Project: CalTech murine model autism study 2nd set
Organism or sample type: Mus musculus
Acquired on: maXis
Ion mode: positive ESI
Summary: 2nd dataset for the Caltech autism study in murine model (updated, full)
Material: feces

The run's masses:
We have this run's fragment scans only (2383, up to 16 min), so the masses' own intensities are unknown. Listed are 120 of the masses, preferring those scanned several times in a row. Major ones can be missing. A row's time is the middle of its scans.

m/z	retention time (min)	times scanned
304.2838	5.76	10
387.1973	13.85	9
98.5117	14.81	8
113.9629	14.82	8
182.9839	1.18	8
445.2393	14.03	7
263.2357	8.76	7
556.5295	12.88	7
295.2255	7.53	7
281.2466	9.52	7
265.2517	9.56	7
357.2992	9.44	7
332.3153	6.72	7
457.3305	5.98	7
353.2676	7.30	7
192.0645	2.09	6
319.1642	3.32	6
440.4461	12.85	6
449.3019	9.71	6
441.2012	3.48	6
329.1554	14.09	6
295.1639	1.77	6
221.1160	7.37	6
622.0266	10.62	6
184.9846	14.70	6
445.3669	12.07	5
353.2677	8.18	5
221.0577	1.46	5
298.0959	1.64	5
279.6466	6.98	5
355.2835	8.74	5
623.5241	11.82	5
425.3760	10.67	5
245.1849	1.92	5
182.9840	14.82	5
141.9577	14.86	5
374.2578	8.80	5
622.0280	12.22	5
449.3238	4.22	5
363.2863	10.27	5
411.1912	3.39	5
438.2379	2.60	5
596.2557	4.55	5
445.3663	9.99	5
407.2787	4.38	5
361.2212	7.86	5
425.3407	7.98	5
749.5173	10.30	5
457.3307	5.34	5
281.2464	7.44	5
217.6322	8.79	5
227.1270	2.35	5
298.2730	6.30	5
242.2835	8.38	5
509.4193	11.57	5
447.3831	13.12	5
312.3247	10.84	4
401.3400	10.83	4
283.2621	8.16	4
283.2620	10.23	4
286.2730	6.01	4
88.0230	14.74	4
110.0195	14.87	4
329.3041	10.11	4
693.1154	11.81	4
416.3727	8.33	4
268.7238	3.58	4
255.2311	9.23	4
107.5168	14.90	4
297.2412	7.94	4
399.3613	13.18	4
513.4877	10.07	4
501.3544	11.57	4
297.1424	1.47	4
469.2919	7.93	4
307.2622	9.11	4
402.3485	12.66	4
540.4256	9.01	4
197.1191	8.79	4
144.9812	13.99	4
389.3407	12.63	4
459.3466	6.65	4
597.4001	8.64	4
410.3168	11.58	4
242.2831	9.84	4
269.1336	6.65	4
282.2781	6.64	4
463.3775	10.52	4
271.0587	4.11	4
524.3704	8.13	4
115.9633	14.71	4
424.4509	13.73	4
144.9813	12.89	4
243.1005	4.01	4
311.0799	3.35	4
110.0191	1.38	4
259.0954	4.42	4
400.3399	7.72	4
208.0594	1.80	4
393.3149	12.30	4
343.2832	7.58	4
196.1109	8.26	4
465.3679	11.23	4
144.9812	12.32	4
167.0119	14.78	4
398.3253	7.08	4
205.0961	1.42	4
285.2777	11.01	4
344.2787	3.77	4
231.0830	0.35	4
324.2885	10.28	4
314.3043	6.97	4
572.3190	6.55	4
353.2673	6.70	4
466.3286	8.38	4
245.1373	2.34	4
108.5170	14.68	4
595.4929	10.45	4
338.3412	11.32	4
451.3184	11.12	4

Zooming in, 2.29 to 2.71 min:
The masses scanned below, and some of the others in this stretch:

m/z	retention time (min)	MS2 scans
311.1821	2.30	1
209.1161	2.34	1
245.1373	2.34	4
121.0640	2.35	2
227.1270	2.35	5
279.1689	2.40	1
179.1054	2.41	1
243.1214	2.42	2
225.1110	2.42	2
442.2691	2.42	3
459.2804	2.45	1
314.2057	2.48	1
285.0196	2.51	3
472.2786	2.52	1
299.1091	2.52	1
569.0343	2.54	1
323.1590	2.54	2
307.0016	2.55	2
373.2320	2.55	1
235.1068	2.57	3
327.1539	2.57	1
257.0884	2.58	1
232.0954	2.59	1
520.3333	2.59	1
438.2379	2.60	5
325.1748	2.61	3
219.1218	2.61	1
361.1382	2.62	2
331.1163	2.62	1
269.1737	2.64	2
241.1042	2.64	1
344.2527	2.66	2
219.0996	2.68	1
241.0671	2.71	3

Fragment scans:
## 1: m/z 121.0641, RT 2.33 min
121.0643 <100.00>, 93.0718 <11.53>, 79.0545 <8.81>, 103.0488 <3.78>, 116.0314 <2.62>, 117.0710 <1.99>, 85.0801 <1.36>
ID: Composition C8H9O+; not identified further. A better scan would help confirm this.

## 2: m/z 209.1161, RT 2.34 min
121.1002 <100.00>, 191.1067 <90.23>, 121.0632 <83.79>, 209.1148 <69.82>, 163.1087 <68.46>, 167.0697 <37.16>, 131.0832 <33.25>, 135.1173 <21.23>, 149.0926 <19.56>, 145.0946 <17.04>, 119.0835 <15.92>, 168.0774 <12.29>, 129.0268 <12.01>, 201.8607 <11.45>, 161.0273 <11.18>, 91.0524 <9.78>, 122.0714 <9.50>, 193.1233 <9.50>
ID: Ion C12H17O3+, likely [M+H]+ of C12H16O3; structure open.
Peak formulas, by exact mass: 121.0632 C8H9O+ loss of C4H8O2 | 121.1002 C9H13+ loss of C3H4O3 | 167.0697 C9H11O3+ loss of C3H6 | 168.0774 C9H12O3+• | 191.1067 C12H15O2+ loss of H2O | 209.1148 C12H17O3+ (precursor)

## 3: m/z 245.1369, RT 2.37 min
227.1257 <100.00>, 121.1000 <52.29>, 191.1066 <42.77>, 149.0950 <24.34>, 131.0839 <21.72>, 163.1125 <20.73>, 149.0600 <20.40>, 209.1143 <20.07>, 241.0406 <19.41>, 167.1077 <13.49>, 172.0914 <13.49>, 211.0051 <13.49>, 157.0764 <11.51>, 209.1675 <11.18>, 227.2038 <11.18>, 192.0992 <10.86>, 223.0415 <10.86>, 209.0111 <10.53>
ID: Ion formula probably C12H21O5+.
Peak formulas, by exact mass: 121.1000 C9H13+ | 131.0839 C10H11+ | 149.0600 C9H9O2+ | 149.0950 C10H13O+ | 191.1066 C12H15O2+ loss of 3 H2O | 227.1257 C12H19O4+ loss of H2O

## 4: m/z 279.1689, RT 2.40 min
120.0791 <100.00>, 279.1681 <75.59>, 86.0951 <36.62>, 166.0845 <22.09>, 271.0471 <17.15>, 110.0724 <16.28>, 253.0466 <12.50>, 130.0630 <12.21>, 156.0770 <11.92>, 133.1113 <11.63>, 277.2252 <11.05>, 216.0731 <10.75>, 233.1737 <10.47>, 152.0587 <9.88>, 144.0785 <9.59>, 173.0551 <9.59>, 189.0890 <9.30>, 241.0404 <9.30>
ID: Ion C15H23N2O3+, likely [M+H]+ of C15H22N2O3; structure open. A better scan would help confirm this.
Peak formulas, by exact mass: 86.0951 C5H12N+ | 120.0791 C8H10N+ | 166.0845 C9H12NO2+ | 189.0890 C12H13O2+ loss of C3H10N2O | 279.1681 C15H23N2O3+ (precursor)

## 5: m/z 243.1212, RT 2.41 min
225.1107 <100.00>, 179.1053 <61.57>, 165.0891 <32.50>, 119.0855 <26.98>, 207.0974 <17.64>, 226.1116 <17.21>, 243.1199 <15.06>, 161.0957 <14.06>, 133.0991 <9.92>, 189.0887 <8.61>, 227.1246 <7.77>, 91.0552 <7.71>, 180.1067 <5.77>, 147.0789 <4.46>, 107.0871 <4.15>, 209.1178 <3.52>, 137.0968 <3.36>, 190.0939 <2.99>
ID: Ion formula probably C12H19O5+. This ion alone may not settle the call.
Peak formulas, by exact mass: 119.0855 C9H11+ | 147.0789 C10H11O+ | 161.0957 C11H13O+ | 179.1053 C11H15O2+ loss of CH2O2 + H2O | 225.1107 C12H17O4+ loss of H2O | 243.1199 C12H19O5+ (precursor)

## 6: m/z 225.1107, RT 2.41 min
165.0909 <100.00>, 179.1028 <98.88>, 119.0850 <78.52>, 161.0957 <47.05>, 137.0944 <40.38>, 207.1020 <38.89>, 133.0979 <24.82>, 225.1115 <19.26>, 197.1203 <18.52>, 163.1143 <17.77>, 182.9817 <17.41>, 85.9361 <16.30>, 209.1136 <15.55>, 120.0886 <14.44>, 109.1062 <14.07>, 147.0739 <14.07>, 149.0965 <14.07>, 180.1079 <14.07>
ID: Composition C12H17O4+; not identified further. A better scan would help confirm this.

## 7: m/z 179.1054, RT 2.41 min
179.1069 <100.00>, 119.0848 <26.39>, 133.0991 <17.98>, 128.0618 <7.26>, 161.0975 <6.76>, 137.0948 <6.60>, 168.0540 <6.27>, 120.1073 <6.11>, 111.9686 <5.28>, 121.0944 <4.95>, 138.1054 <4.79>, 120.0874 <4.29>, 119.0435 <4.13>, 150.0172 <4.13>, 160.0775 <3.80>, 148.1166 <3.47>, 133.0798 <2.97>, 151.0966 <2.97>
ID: Ion C11H15O2+, likely [M+H]+ of C11H14O2; structure open.

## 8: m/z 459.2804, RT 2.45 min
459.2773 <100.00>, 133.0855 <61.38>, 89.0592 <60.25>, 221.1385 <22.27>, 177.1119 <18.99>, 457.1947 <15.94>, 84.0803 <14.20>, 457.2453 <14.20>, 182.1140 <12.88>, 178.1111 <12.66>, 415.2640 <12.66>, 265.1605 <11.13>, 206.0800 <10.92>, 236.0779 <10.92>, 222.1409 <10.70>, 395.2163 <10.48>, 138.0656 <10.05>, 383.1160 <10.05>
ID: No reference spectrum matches. No confident formula. Low-mass fragments fit 89.0592 C4H9O2+, 84.0803 C5H10N+.

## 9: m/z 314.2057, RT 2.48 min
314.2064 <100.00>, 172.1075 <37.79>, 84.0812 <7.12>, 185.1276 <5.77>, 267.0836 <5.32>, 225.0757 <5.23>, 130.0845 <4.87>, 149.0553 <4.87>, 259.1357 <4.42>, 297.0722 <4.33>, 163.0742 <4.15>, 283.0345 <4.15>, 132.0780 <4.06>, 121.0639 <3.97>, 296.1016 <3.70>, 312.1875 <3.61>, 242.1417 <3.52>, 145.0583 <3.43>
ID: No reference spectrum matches. No confident formula. Low-mass fragments fit 84.0812 C5H10N+.

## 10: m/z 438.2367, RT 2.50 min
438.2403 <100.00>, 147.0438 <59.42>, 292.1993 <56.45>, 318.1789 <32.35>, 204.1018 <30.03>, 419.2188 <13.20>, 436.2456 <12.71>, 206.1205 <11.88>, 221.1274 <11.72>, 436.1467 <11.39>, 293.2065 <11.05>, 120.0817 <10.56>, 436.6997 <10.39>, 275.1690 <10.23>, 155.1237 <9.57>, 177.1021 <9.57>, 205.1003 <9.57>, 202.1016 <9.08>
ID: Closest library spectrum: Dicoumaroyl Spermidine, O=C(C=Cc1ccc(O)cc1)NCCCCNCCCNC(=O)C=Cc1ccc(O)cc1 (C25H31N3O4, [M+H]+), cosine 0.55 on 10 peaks; too weak to name it. No confident formula.

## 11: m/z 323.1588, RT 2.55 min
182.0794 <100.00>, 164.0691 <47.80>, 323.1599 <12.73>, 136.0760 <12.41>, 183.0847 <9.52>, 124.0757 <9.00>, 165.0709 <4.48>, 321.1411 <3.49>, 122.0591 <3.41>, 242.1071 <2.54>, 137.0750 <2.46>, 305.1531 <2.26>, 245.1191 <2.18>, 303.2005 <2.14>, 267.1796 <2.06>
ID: Ion formula probably C16H23N2O5+.
Peak formulas, by exact mass: 124.0757 C7H10NO+ | 136.0760 C8H10NO+ | 164.0691 C9H10NO2+ | 182.0794 C9H12NO3+ | 323.1599 C16H23N2O5+ (precursor)

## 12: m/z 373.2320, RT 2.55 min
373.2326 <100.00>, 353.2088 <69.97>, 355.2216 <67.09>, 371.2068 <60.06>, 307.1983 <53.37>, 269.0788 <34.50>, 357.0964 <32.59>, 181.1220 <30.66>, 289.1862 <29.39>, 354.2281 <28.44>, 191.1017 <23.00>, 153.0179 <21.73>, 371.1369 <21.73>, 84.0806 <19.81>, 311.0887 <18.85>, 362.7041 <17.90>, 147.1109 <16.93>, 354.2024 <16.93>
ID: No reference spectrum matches. No confident formula. Losses from the precursor: H2O to 355.2216. Low-mass fragments fit 84.0806 C5H10N+.

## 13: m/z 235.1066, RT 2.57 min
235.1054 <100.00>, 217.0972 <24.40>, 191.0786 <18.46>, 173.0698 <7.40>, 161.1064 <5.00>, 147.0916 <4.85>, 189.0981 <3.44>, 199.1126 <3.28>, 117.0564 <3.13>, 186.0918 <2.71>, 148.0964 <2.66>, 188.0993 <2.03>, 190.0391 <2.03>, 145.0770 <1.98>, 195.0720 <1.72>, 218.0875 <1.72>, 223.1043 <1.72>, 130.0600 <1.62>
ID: Ion C12H15N2O3+, likely [M+H]+ of C12H14N2O3; structure open. A better scan would help confirm this.
Peak formulas, by exact mass: 117.0564 C8H7N+• | 147.0916 C9H11N2+ loss of C3H4O3 | 161.1064 C10H13N2+ loss of C2H2O3 | 173.0698 C10H9N2O+ loss of C2H6O2 | 217.0972 C12H13N2O2+ loss of H2O | 235.1054 C12H15N2O3+ (precursor)

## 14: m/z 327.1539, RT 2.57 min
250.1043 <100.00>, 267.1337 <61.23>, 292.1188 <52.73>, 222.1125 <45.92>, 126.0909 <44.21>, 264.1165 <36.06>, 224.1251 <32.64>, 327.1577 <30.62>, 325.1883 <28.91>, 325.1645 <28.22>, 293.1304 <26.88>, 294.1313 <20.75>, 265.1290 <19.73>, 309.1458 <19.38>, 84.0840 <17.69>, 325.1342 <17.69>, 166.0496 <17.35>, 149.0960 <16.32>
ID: Ion formula probably C15H23N2O6+.

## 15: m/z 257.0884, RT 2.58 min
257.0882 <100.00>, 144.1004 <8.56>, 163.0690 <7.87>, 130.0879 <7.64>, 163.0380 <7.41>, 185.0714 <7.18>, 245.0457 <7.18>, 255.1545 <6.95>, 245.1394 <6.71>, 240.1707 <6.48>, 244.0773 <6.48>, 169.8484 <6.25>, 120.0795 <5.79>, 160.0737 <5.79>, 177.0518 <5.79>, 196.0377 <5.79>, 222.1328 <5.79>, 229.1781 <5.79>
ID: Elutes with scan 13, and together they fit one molecule, C12H14N2O3, as [M+H]+ there and [M+Na]+ here. The ion is then C12H14N2NaO3+.

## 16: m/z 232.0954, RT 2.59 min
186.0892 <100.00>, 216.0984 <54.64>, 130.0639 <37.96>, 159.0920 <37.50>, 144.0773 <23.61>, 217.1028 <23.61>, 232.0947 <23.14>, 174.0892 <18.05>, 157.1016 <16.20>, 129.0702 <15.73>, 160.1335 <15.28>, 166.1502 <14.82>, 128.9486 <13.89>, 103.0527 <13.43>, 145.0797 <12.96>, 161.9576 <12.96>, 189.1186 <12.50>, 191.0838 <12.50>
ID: Ion formula probably C13H14NO3+. Some main peaks are unassigned, so the spectrum may be mixed.

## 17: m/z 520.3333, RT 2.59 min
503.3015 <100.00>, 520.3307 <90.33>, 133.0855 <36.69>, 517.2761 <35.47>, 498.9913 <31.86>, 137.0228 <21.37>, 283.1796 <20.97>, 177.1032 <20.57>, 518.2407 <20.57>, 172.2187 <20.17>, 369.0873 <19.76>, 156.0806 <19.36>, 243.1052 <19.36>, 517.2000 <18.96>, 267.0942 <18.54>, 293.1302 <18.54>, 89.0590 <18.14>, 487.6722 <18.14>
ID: Ion formula probably C22H50NO12+. This spectrum alone may not be enough to confirm it.

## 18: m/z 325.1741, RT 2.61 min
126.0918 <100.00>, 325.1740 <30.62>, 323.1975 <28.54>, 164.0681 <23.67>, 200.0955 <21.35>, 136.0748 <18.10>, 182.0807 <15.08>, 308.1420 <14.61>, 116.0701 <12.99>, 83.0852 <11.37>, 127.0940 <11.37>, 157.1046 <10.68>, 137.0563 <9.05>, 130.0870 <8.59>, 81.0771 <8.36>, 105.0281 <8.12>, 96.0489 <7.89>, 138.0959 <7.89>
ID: Ion formula probably C16H25N2O5+. This spectrum alone may not be enough to confirm it.

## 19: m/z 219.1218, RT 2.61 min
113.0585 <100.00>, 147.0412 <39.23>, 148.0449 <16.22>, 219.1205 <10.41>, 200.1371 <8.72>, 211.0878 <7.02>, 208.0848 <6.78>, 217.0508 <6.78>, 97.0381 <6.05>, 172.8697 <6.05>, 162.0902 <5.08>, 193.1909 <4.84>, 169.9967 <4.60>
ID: Ion C10H19O5+, likely [M+H]+ of C10H18O5; structure open. A better scan would help confirm this.
Peak formulas, by exact mass: 113.0585 C6H9O2+ | 219.1205 C10H19O5+ (precursor)

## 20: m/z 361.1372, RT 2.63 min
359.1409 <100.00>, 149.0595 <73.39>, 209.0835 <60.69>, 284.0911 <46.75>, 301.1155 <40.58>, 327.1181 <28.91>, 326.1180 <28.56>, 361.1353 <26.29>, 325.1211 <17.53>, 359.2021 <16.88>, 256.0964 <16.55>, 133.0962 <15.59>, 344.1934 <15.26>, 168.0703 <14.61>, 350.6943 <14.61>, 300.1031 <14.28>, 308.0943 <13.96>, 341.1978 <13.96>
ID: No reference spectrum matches. No confident formula. Losses from the precursor: C2H4O2 to 301.1155. Low-mass fragments fit 133.0962 C5H13N2O2+.

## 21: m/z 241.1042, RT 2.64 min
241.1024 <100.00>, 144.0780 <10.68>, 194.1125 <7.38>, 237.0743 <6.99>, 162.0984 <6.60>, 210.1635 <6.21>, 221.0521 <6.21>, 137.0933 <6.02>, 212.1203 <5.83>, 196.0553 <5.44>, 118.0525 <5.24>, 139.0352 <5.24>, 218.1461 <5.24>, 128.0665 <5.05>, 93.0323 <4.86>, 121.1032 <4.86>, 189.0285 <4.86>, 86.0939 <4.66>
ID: Comes out with scan 19, and together they fit one molecule, C10H18O5, as [M+H]+ there and [M+Na]+ here. That would make the ion C10H18NaO5+.

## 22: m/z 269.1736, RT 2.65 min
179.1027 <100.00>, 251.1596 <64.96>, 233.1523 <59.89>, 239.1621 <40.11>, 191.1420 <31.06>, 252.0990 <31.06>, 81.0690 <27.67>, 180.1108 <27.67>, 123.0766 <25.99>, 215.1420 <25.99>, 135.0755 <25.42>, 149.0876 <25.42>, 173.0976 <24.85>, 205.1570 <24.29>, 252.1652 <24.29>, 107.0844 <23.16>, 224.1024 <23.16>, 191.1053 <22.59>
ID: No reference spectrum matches. No confident formula. Losses from the precursor: CH2O to 239.1621, 2 H2O to 233.1523, 3 H2O to 215.1420, CH2O2 + H2O to 205.1570. Low-mass fragments fit 107.0844 C8H11+, 81.0690 C6H9+.

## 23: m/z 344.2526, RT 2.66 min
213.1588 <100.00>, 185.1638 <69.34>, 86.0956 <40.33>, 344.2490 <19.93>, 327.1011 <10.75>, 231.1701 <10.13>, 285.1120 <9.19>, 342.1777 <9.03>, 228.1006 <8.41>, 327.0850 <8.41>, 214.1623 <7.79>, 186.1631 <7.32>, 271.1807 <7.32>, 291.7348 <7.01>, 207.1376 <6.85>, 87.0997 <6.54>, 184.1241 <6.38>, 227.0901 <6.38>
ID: Ion formula probably C17H34N3O4+.
Peak formulas, by exact mass: 86.0956 C5H12N+ | 185.1638 C10H21N2O+ | 213.1588 C11H21N2O2+ | 231.1701 C11H23N2O3+ | 344.2490 C17H34N3O4+ (precursor)
Structure candidates for C17H33N3O4 [M+H]+, most likely first: Ile-Val-Ile, CCC(C)C(N)C(=O)NC(C(=O)NC(C(=O)O)C(C)CC)C(C)C 0.14 | Ile-Val-Leu, CCC(C)C(N)C(=O)NC(C(=O)NC(CC(C)C)C(=O)O)C(C)C 0.07 | Leu-Val-Leu, CC(C)CC(N)C(=O)NC(C(=O)NC(CC(C)C)C(=O)O)C(C)C 0.06 | Leu-Val-Ile, CCC(C)C(NC(=O)C(NC(=O)C(N)CC(C)C)C(C)C)C(=O)O 0.05 | Val-Ile-Ile, CCC(C)C(NC(=O)C(NC(=O)C(N)C(C)C)C(C)CC)C(=O)O 0.05 | none of these 0.63

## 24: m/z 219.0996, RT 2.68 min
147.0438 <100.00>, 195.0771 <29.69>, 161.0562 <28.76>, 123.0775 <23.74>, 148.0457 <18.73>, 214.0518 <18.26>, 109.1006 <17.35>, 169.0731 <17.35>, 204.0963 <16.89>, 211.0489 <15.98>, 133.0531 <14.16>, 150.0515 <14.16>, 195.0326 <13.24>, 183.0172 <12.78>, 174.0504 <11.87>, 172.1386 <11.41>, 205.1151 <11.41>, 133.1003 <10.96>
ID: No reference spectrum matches. No confident formula. Losses from the precursor: C3H2O3 to 133.1003. Low-mass fragments fit 133.1003 C10H13+, 109.1006 C8H13+.

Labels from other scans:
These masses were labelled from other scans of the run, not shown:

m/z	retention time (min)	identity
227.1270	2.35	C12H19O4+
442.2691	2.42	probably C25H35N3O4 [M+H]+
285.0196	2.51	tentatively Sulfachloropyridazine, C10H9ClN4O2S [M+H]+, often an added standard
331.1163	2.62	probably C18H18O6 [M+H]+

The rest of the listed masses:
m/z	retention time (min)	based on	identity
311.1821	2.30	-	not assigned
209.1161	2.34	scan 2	probably C12H16O3 [M+H]+
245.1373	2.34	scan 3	tentatively C12H21O5+
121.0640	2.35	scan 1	probably C8H9O+
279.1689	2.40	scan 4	probably C15H22N2O3 [M+H]+
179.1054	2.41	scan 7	probably C11H14O2 [M+H]+
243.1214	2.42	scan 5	tentatively C12H19O5+
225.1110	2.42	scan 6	probably C12H17O4+
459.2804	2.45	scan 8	not assigned
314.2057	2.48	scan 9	not assigned
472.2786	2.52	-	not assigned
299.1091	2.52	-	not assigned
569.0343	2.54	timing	probably [2M+H]+ of the molecule that gives 285.0196 (tentatively Sulfachloropyridazine), often an added standard
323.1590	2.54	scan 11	tentatively C16H23N2O5+
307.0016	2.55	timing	probably [M+Na]+ of the molecule that gives 285.0196 (tentatively Sulfachloropyridazine), often an added standard
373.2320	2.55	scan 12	not assigned
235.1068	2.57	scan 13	probably C12H14N2O3 [M+H]+
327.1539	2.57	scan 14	tentatively C15H23N2O6+
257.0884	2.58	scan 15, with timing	probably [M+Na]+ of the molecule that gives 235.1068 (C12H14N2O3)
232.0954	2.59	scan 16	tentatively C13H14NO3+ (the spectrum may be mixed)
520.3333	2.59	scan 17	tentatively C22H50NO12+
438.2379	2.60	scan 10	not assigned
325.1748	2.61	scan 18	tentatively C16H25N2O5+
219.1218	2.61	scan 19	probably C10H18O5 [M+H]+
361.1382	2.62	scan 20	not assigned
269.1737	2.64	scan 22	not assigned
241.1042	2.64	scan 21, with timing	probably [M+Na]+ of the molecule that gives 219.1218 (C10H18O5)
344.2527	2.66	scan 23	tentatively C17H34N3O4+
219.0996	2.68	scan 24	not assigned
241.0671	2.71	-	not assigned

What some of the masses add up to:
- At 2.51 min, 3 masses probably come from one molecule, tentatively Sulfachloropyridazine (C10H9ClN4O2S), often an added standard: 285.0196 [M+H]+, 307.0016 [M+Na]+ and 569.0343 [2M+H]+.
- At 2.57 min, 2 masses probably come from one molecule, C12H14N2O3: 235.1068 [M+H]+ and 257.0884 [M+Na]+.
- At 2.61 min, 2 masses probably come from one molecule, C10H18O5: 219.1218 [M+H]+ and 241.1042 [M+Na]+.